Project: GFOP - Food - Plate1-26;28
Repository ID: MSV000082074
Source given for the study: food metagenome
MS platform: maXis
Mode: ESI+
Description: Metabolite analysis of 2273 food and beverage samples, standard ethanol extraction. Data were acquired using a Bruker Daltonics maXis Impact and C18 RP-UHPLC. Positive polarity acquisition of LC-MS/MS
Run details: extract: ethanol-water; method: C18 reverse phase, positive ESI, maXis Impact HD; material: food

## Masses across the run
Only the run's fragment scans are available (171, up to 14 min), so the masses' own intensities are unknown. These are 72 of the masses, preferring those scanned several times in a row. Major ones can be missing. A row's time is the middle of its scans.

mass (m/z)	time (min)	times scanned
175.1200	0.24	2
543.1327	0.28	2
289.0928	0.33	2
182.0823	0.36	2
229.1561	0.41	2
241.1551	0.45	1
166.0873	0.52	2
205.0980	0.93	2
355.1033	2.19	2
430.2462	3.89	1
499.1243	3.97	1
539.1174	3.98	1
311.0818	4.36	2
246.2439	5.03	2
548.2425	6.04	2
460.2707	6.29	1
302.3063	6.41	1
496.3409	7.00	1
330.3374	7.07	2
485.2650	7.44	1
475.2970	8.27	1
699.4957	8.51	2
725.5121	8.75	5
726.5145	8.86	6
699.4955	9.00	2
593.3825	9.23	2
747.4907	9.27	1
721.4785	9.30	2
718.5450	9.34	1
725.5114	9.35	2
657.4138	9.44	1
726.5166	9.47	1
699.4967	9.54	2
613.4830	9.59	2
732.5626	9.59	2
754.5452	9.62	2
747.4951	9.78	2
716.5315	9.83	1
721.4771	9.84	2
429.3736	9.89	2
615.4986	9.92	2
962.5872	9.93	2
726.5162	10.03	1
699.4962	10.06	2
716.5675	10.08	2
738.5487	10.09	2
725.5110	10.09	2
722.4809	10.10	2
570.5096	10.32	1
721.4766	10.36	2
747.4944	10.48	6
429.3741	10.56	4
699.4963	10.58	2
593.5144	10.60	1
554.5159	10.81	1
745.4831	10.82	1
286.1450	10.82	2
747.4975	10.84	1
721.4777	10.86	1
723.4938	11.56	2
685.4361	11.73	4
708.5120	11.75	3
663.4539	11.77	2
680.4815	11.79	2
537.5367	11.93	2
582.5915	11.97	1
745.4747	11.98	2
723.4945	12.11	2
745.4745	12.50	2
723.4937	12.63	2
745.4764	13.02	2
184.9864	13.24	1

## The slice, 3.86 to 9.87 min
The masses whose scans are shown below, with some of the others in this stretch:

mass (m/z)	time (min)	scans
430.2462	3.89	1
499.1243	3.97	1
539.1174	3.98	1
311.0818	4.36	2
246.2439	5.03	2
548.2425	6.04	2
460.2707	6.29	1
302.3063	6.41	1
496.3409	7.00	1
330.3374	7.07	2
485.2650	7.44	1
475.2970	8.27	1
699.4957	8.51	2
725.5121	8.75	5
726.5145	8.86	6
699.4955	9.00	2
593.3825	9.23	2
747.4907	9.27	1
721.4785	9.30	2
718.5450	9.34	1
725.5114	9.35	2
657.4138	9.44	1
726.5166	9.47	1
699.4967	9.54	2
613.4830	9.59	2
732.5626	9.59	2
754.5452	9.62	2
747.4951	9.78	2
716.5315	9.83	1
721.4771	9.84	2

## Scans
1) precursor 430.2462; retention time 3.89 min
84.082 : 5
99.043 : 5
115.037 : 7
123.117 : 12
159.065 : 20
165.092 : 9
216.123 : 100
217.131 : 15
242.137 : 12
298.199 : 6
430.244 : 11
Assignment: [M+H]+ of C21H35NO8, probably COC(=O)CCC(=O)OCCN1C(C)(C)CC(OC(=O)CCC(=O)OC)CC1(C)C. Class: Carboxylic acids and derivatives.
Peaks:
  m/z 430.244 C21H36NO8+ (precursor)
  m/z 216.123 C10H18NO4+
  m/z 165.092 C10H13O2+
  m/z 123.117 C9H15+
  m/z 84.082 C5H10N+ tetrahydropyridinium (piperidine type)
Possible structures for C21H35NO8 [M+H]+ (probability):
  COC(=O)CCC(=O)OCCN1C(C)(C)CC(OC(=O)CCC(=O)OC)CC1(C)C: 0.77
  none of these: 0.23

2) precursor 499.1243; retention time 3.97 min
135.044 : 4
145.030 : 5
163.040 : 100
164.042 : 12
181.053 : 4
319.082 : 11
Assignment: [M+H-H2O]+ of C25H24O12; best candidate, uncertain: Isochlorogenic acid A, O=C(C=Cc1ccc(O)c(O)c1)OC1CC(O)(C(=O)O)CC(OC(=O)C=Cc2ccc(O)c(O)c2)C1O. Class: Organooxygen compounds.
Peaks:
  m/z 319.082 C16H15O7+
  m/z 163.040 C9H7O3+
  m/z 145.030 C9H5O2+
  m/z 135.044 C8H7O2+
Possible structures (probability):
  Isochlorogenic acid A, O=C(C=Cc1ccc(O)c(O)c1)OC1CC(O)(C(=O)O)CC(OC(=O)C=Cc2ccc(O)c(O)c2)C1O as [M+H-H2O]+: 0.64
  3,4-di-O-caffeoylquinic acid, O=C(C=Cc1ccc(O)c(O)c1)OC1CC(O)(C(=O)O)CC(O)C1OC(=O)C=Cc1ccc(O)c(O)c1 as [M+H-H2O]+: 0.06
  Cynarin, O=C(C=Cc1ccc(O)c(O)c1)OC1CC(OC(=O)C=Cc2ccc(O)c(O)c2)(C(=O)O)CC(O)C1O as [M+H-H2O]+: 0.06
  3,4-Dicaffeoyl-1,5-quinolactone, O=C(C=Cc1ccc(O)c(O)c1)OC1CC2(O)CC(OC2=O)C1OC(=O)C=Cc1ccc(O)c(O)c1 as [M+H]+: 0.05
  none of these: 0.19

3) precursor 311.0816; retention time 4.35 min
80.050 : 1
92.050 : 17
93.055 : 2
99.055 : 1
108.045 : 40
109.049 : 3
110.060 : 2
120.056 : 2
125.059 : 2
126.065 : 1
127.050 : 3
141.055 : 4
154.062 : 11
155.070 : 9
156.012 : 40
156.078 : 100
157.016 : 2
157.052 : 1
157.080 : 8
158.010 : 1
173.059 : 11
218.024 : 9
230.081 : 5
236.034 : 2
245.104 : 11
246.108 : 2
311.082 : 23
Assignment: [M+H]+ of C12H14N4O4S, probably Sulfadimethoxine, COc1cc(NS(=O)(=O)c2ccc(N)cc2)nc(OC)n1. Class: Benzene and substituted derivatives.
Peaks:
  m/z 311.082 C12H15N4O4S+ (precursor)
  m/z 245.104 C12H13N4O2+ (H2O2S lost)
  m/z 218.024 C6H8N3O4S+ from *S(=O)(=O)Nc1cc(OC)nc(OC)n1
  m/z 156.078 C6H10N3O2+ from *Nc1cc(OC)nc(OC)n1
  m/z 156.012 C6H6NO2S+ from *S(=O)(=O)c1ccc(N)cc1
  m/z 154.062 C6H8N3O2+ from *Nc1cc(OC)nc(OC)n1
  m/z 108.045 C6H6NO+
  m/z 92.050 C6H6N+ from *c1ccc(N)cc1
Possible structures for C12H14N4O4S [M+H]+ (probability):
  Sulfadimethoxine, COc1cc(NS(=O)(=O)c2ccc(N)cc2)nc(OC)n1: 0.79
  sulphamoprine, COc1cc(OC)nc(NS(=O)(=O)c2ccc(N)cc2)n1: 0.09
  Sulfadoxine, COc1ncnc(NS(=O)(=O)c2ccc(N)cc2)c1OC: 0.05
  none of these: 0.07

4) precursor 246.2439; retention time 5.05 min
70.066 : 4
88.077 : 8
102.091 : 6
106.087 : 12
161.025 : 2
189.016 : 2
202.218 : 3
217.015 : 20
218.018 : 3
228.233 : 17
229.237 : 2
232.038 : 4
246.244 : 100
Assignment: Ion formula C14H32NO2+; adduct and structure open.
Peaks:
  m/z 246.244 C14H32NO2+ (precursor)
  m/z 228.233 C14H30NO+ (H2O lost)
  m/z 202.218 C12H28NO+ (C2H4O lost)

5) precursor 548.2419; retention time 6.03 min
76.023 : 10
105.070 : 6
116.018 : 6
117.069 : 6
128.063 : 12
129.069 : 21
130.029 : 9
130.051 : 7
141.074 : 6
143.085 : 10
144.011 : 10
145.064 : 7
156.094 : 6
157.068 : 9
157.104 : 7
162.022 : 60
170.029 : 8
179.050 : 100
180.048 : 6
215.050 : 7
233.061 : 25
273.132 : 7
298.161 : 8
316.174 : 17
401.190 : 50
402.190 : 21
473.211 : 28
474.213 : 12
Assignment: Likely formula C27H37N3O7S ([M+H]+, ion C27H38N3O7S+). Class: Carboxylic acids and derivatives.
Peaks:
  m/z 473.211 C25H33N2O5S+ (C2H5NO2 lost)
  m/z 316.174 C19H26NOS+
  m/z 273.132 C17H21OS+
  m/z 180.048 C9H10NOS+
  m/z 170.029 C7H8NO2S+
  m/z 143.085 C11H11+
  m/z 141.074 C8H13S+
  m/z 130.051 C5H8NO3+
  m/z 128.063 C10H8+•
  m/z 105.070 C8H9+
  m/z 76.023 C2H6NS+
Possible structures for C27H37N3O7S [M+H]+ (probability):
  CCCCCC#CCC#CCC#CCCCC(=O)NC(CCC(=O)NC(CS)C(=O)NCC(=O)O)C(=O)O (in silico): 0.16
  CCCCCCC=CC=CC#CC#CC(CC=O)SCC(NC(=O)CCC(N)C(=O)O)C(=O)NCC(=O)O (in silico): 0.04
  none of these: 0.80

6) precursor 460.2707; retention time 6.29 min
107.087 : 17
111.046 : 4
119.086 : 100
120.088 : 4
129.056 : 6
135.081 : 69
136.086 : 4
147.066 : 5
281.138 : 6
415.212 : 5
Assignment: Tentative composition C26H38NO6+. A better scan would help confirm this.
Peaks:
  m/z 415.212 C24H31O6+ (C2H7N lost)
  m/z 281.138 C15H21O5+
  m/z 147.066 C6H11O4+
  m/z 135.081 C9H11O+
  m/z 129.056 C6H9O3+
  m/z 119.086 C9H11+
  m/z 111.046 C6H7O2+
  m/z 107.087 C8H11+

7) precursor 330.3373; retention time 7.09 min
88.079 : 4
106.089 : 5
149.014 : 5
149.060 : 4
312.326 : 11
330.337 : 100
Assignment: Ion formula C20H44NO2+; adduct and structure open.

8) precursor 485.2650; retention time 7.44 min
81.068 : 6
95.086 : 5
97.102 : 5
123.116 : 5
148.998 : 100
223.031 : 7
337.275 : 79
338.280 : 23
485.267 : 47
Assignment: Tentatively CCCCCC=CCC=CCCCCCCCC(=O)OCC(O)COP(=O)(O)OCC or a related isomer (C23H43O7P, [M+Na]+). Class: Glycerophospholipids.
Peaks:
  m/z 485.267 C23H43NaO7P+ (precursor)
  m/z 148.998 C2H7NaO4P+
  m/z 97.102 C7H13+
  m/z 95.086 C7H11+
Possible structures for C23H43O7P [M+Na]+ (probability):
  CCCCCC=CCC=CCCCCCCCC(=O)OCC(O)COP(=O)(O)OCC: 0.35
  CCCCCC=CCC=CCCCCCCCC(=O)OCC(O)COP(=O)(OC)OC (in silico): 0.07
  none of these: 0.58

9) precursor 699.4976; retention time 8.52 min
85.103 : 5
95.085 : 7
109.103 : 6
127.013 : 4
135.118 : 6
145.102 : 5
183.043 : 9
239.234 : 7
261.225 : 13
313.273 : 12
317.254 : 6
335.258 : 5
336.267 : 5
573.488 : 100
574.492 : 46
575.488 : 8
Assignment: Tentatively CCC=CCC=CCC=CCCCCCCCC(=O)OC(COC(=O)CCCCCCCCCCCCCCC)COP(=O)(O)OCC or a related isomer (C39H71O8P, [M+H]+). Class: Glycerophospholipids.
Peaks:
  m/z 573.488 C37H65O4+
  m/z 335.258 C21H35O3+
  m/z 313.273 C19H37O3+
  m/z 183.043 C5H12O5P+
  m/z 145.102 C11H13+
  m/z 135.118 C10H15+
  m/z 95.085 C7H11+
  m/z 85.103 C6H13+

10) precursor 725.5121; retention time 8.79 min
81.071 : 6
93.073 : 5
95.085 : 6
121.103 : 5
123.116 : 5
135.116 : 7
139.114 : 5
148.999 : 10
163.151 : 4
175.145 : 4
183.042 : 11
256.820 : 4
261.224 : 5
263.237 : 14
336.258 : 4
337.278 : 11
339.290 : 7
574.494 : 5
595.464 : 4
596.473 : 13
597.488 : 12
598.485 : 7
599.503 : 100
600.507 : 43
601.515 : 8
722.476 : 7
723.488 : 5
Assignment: Likely formula C41H73O8P ([M+H]+, ion C41H74O8P+).
Peaks:
  m/z 599.503 C39H67O4+
  m/z 339.290 C21H39O3+
  m/z 337.278 C21H37O3+
  m/z 263.237 C18H31O+
  m/z 261.224 C18H29O+
  m/z 183.042 C5H12O5P+
  m/z 135.116 C10H15+
  m/z 95.085 C7H11+
  m/z 81.071 C6H9+

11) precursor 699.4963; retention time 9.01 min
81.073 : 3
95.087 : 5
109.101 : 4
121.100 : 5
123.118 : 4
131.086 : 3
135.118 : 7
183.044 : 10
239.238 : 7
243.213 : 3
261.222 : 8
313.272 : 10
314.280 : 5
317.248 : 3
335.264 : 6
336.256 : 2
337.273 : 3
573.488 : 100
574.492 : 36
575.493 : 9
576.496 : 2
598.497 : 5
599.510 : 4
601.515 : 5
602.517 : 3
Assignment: Tentatively CCC=CCC=CCC=CCCCCCCCC(=O)OC(COC(=O)CCCCCCCCCCCCCCC)COP(=O)(O)OCC or a related isomer (C39H71O8P, [M+H]+). Class: Glycerophospholipids.
Peaks:
  m/z 599.510 C39H67O4+
  m/z 573.488 C37H65O4+
  m/z 261.222 C18H29O+
  m/z 239.238 C16H31O+
  m/z 183.044 C12H7O2+
  m/z 135.118 C10H15+
  m/z 123.118 C9H15+
  m/z 109.101 C8H13+
  m/z 95.087 C7H11+

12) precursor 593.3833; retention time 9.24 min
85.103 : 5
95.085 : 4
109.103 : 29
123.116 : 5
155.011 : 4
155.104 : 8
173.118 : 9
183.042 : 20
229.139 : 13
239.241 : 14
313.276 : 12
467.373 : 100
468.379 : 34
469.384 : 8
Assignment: Likely formula C30H57O9P ([M+H]+, ion C30H58O9P+).
Peaks:
  m/z 467.373 C28H51O5+
  m/z 313.276 C19H37O3+
  m/z 183.042 C5H12O5P+
  m/z 173.118 C9H17O3+
  m/z 155.011 C3H8O5P+
  m/z 109.103 C8H13+
  m/z 95.085 C7H11+
Possible structures for C30H57O9P [M+H]+ (probability):
  CCCCCCCCCCCCCCCC(=O)OCC(COP(=O)(O)OCC)OC(=O)CCCCCCCC=O (in silico): 0.20
  none of these: 0.80

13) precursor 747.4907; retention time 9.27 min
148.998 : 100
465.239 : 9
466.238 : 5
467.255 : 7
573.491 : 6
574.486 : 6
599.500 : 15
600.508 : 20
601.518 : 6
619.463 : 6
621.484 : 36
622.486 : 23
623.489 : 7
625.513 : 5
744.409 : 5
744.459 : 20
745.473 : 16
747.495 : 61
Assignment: Likely formula C41H73O8P ([M+Na]+, ion C41H73NaO8P+). Class: Glycerophospholipids.
Peaks:
  m/z 747.495 C41H73NaO8P+ (precursor)
  m/z 465.239 C23H39NaO6P+
  m/z 148.998 C2H7NaO4P+
Possible structures for C41H73O8P [M+Na]+ (probability):
  CCC=CCC=CCC=CCCCCCCCC(=O)OC(COC(=O)CCCCCCCC=CCCCCCCCC)COP(=O)(O)OCC: 0.24
  CCCC=CCC=CCCCCCCCC(=O)OCC(COP(=O)(O)OCC)OC(=O)CCCCCCCCCC=CCC=CCCCCC: 0.07
  none of these: 0.69

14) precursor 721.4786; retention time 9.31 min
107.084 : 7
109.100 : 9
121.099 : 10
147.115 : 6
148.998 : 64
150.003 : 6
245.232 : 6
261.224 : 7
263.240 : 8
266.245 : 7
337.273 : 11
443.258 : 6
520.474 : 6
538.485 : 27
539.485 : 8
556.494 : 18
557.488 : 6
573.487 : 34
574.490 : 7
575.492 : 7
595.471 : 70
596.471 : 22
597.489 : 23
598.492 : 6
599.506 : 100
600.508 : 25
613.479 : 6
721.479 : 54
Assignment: Likely formula C39H71O8P ([M+Na]+, ion C39H71NaO8P+).
Peaks:
  m/z 721.479 C39H71NaO8P+ (precursor)
  m/z 599.506 C37H68NaO4+
  m/z 597.489 C37H66NaO4+
  m/z 263.240 C18H31O+
  m/z 261.224 C18H29O+
  m/z 148.998 C2H7NaO4P+

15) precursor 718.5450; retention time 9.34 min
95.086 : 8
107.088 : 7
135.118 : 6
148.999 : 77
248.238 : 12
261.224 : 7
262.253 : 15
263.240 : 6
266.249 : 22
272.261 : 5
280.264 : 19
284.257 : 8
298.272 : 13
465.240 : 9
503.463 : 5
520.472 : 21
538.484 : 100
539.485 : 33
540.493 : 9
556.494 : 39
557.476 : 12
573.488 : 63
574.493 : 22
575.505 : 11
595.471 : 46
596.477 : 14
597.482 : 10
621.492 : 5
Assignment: A weak lead: HexCer 33:1;O4, C39H75NO10, [M+H]+.
Peaks:
  m/z 621.492 C34H69O9+ (C5H7NO lost)
  m/z 575.505 C37H67O4+
  m/z 573.488 C37H65O4+
  m/z 557.476 C33H65O6+
  m/z 556.494 C33H66NO5+
  m/z 538.484 C33H64NO4+
  m/z 520.472 C33H62NO3+
  m/z 280.264 C18H34NO+
  m/z 272.261 C16H34NO2+
  m/z 266.249 C17H32NO+
  m/z 263.240 C18H31O+
  m/z 262.253 C18H32N+
  m/z 261.224 C18H29O+
  m/z 248.238 C17H30N+
  m/z 135.118 C10H15+
  m/z 95.086 C7H11+

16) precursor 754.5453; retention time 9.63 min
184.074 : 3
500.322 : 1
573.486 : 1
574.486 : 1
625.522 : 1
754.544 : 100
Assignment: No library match. Ranked ion formulas (unconfirmed): C40H77NNaO10+, score 0.30; C42H77NO8P+, score 0.08. Mass differences fit C6H12O6 to 574.486.

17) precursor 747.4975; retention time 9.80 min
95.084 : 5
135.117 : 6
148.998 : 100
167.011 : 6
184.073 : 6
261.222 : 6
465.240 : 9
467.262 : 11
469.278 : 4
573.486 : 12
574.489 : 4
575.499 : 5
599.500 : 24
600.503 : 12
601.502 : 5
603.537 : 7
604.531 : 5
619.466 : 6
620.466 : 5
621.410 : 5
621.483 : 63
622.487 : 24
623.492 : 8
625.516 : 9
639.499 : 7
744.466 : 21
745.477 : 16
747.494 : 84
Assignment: Tentatively CCCCCC=CCC=CCCCCCCCC(=O)OCC(COP(=O)(O)OCC)OC(=O)CCCCCCCC=CCC=CCCCCC or a related isomer (C41H73O8P, [M+Na]+). Class: Glycerophospholipids.
Peaks:
  m/z 747.494 C41H73NaO8P+ (precursor)
  m/z 625.516 C39H70NaO4+
  m/z 148.998 C2H7NaO4P+
  m/z 135.117 C10H15+

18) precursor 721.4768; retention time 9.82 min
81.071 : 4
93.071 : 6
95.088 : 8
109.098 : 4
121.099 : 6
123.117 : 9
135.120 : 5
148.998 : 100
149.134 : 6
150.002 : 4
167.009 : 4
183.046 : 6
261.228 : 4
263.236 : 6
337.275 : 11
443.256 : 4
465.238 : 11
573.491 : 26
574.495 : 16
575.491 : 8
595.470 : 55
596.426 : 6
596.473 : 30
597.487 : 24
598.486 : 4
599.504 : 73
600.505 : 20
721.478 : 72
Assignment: Likely formula C39H71O8P ([M+Na]+, ion C39H71NaO8P+). Class: Glycerophospholipids.
Peaks:
  m/z 721.478 C39H71NaO8P+ (precursor)
  m/z 599.504 C37H68NaO4+
  m/z 597.487 C37H66NaO4+
  m/z 465.238 C23H39NaO6P+
  m/z 263.236 C16H32NaO+
  m/z 183.046 C12H7O2+
  m/z 167.009 C2H9NaO5P+
  m/z 149.134 C11H17+
  m/z 148.998 C2H7NaO4P+
  m/z 123.117 C9H15+
  m/z 93.071 C7H9+
  m/z 81.071 C6H9+

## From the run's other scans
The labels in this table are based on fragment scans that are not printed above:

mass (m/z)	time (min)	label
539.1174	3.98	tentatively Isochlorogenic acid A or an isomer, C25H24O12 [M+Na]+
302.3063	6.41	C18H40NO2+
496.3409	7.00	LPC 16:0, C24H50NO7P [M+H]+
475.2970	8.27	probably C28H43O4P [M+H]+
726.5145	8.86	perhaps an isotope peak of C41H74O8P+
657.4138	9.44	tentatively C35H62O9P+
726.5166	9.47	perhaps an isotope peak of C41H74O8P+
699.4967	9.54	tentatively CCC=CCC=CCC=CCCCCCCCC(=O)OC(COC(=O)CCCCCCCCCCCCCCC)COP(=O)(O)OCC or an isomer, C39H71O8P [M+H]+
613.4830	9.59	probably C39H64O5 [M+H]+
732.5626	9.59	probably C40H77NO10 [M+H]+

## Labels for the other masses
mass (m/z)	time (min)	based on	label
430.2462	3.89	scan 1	likely COC(=O)CCC(=O)OCCN1C(C)(C)CC(OC(=O)CCC(=O)OC)CC1(C)C, C21H35NO8 [M+H]+, usually a lab contaminant
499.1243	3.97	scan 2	tentatively Isochlorogenic acid A, C25H24O12 [M+H-H2O]+
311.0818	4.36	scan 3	likely Sulfadimethoxine, C12H14N4O4S [M+H]+, often an added standard
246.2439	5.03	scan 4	C14H32NO2+
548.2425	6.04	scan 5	probably C27H37N3O7S [M+H]+
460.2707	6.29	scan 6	tentatively C26H38NO6+
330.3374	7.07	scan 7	probably C20H44NO2+
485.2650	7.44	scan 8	tentatively CCCCCC=CCC=CCCCCCCCC(=O)OCC(O)COP(=O)(O)OCC or an isomer, C23H43O7P [M+Na]+
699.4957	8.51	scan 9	tentatively CCC=CCC=CCC=CCCCCCCCC(=O)OC(COC(=O)CCCCCCCCCCCCCCC)COP(=O)(O)OCC or an isomer, C39H71O8P [M+H]+
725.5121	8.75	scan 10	probably C41H73O8P [M+H]+
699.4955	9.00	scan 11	tentatively CCC=CCC=CCC=CCCCCCCCC(=O)OC(COC(=O)CCCCCCCCCCCCCCC)COP(=O)(O)OCC or an isomer, C39H71O8P [M+H]+
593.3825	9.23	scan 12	probably C30H57O9P [M+H]+
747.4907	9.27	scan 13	probably C41H73O8P [M+Na]+
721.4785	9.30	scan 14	probably C39H71O8P [M+Na]+
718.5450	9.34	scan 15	tentatively HexCer 33:1;O4, C39H75NO10 [M+H]+
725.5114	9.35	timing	probably [M+H]+ of the molecule that gives 747.4907 (C41H73O8P)
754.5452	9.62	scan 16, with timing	probably [M+Na]+ of the molecule that gives 732.5626 (C40H77NO10)
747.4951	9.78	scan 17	tentatively CCCCCC=CCC=CCCCCCCCC(=O)OCC(COP(=O)(O)OCC)OC(=O)CCCCCCCC=CCC=CCCCCC or an isomer, C41H73O8P [M+Na]+
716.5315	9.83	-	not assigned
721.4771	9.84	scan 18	probably C39H71O8P [M+Na]+

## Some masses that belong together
- At 9.27 min, 2 masses probably come from one molecule, C41H73O8P: 747.4907 [M+Na]+ and 725.5114 [M+H]+.
- At 9.59 min, 2 masses probably come from one molecule, C40H77NO10: 732.5626 [M+H]+ and 754.5452 [M+Na]+.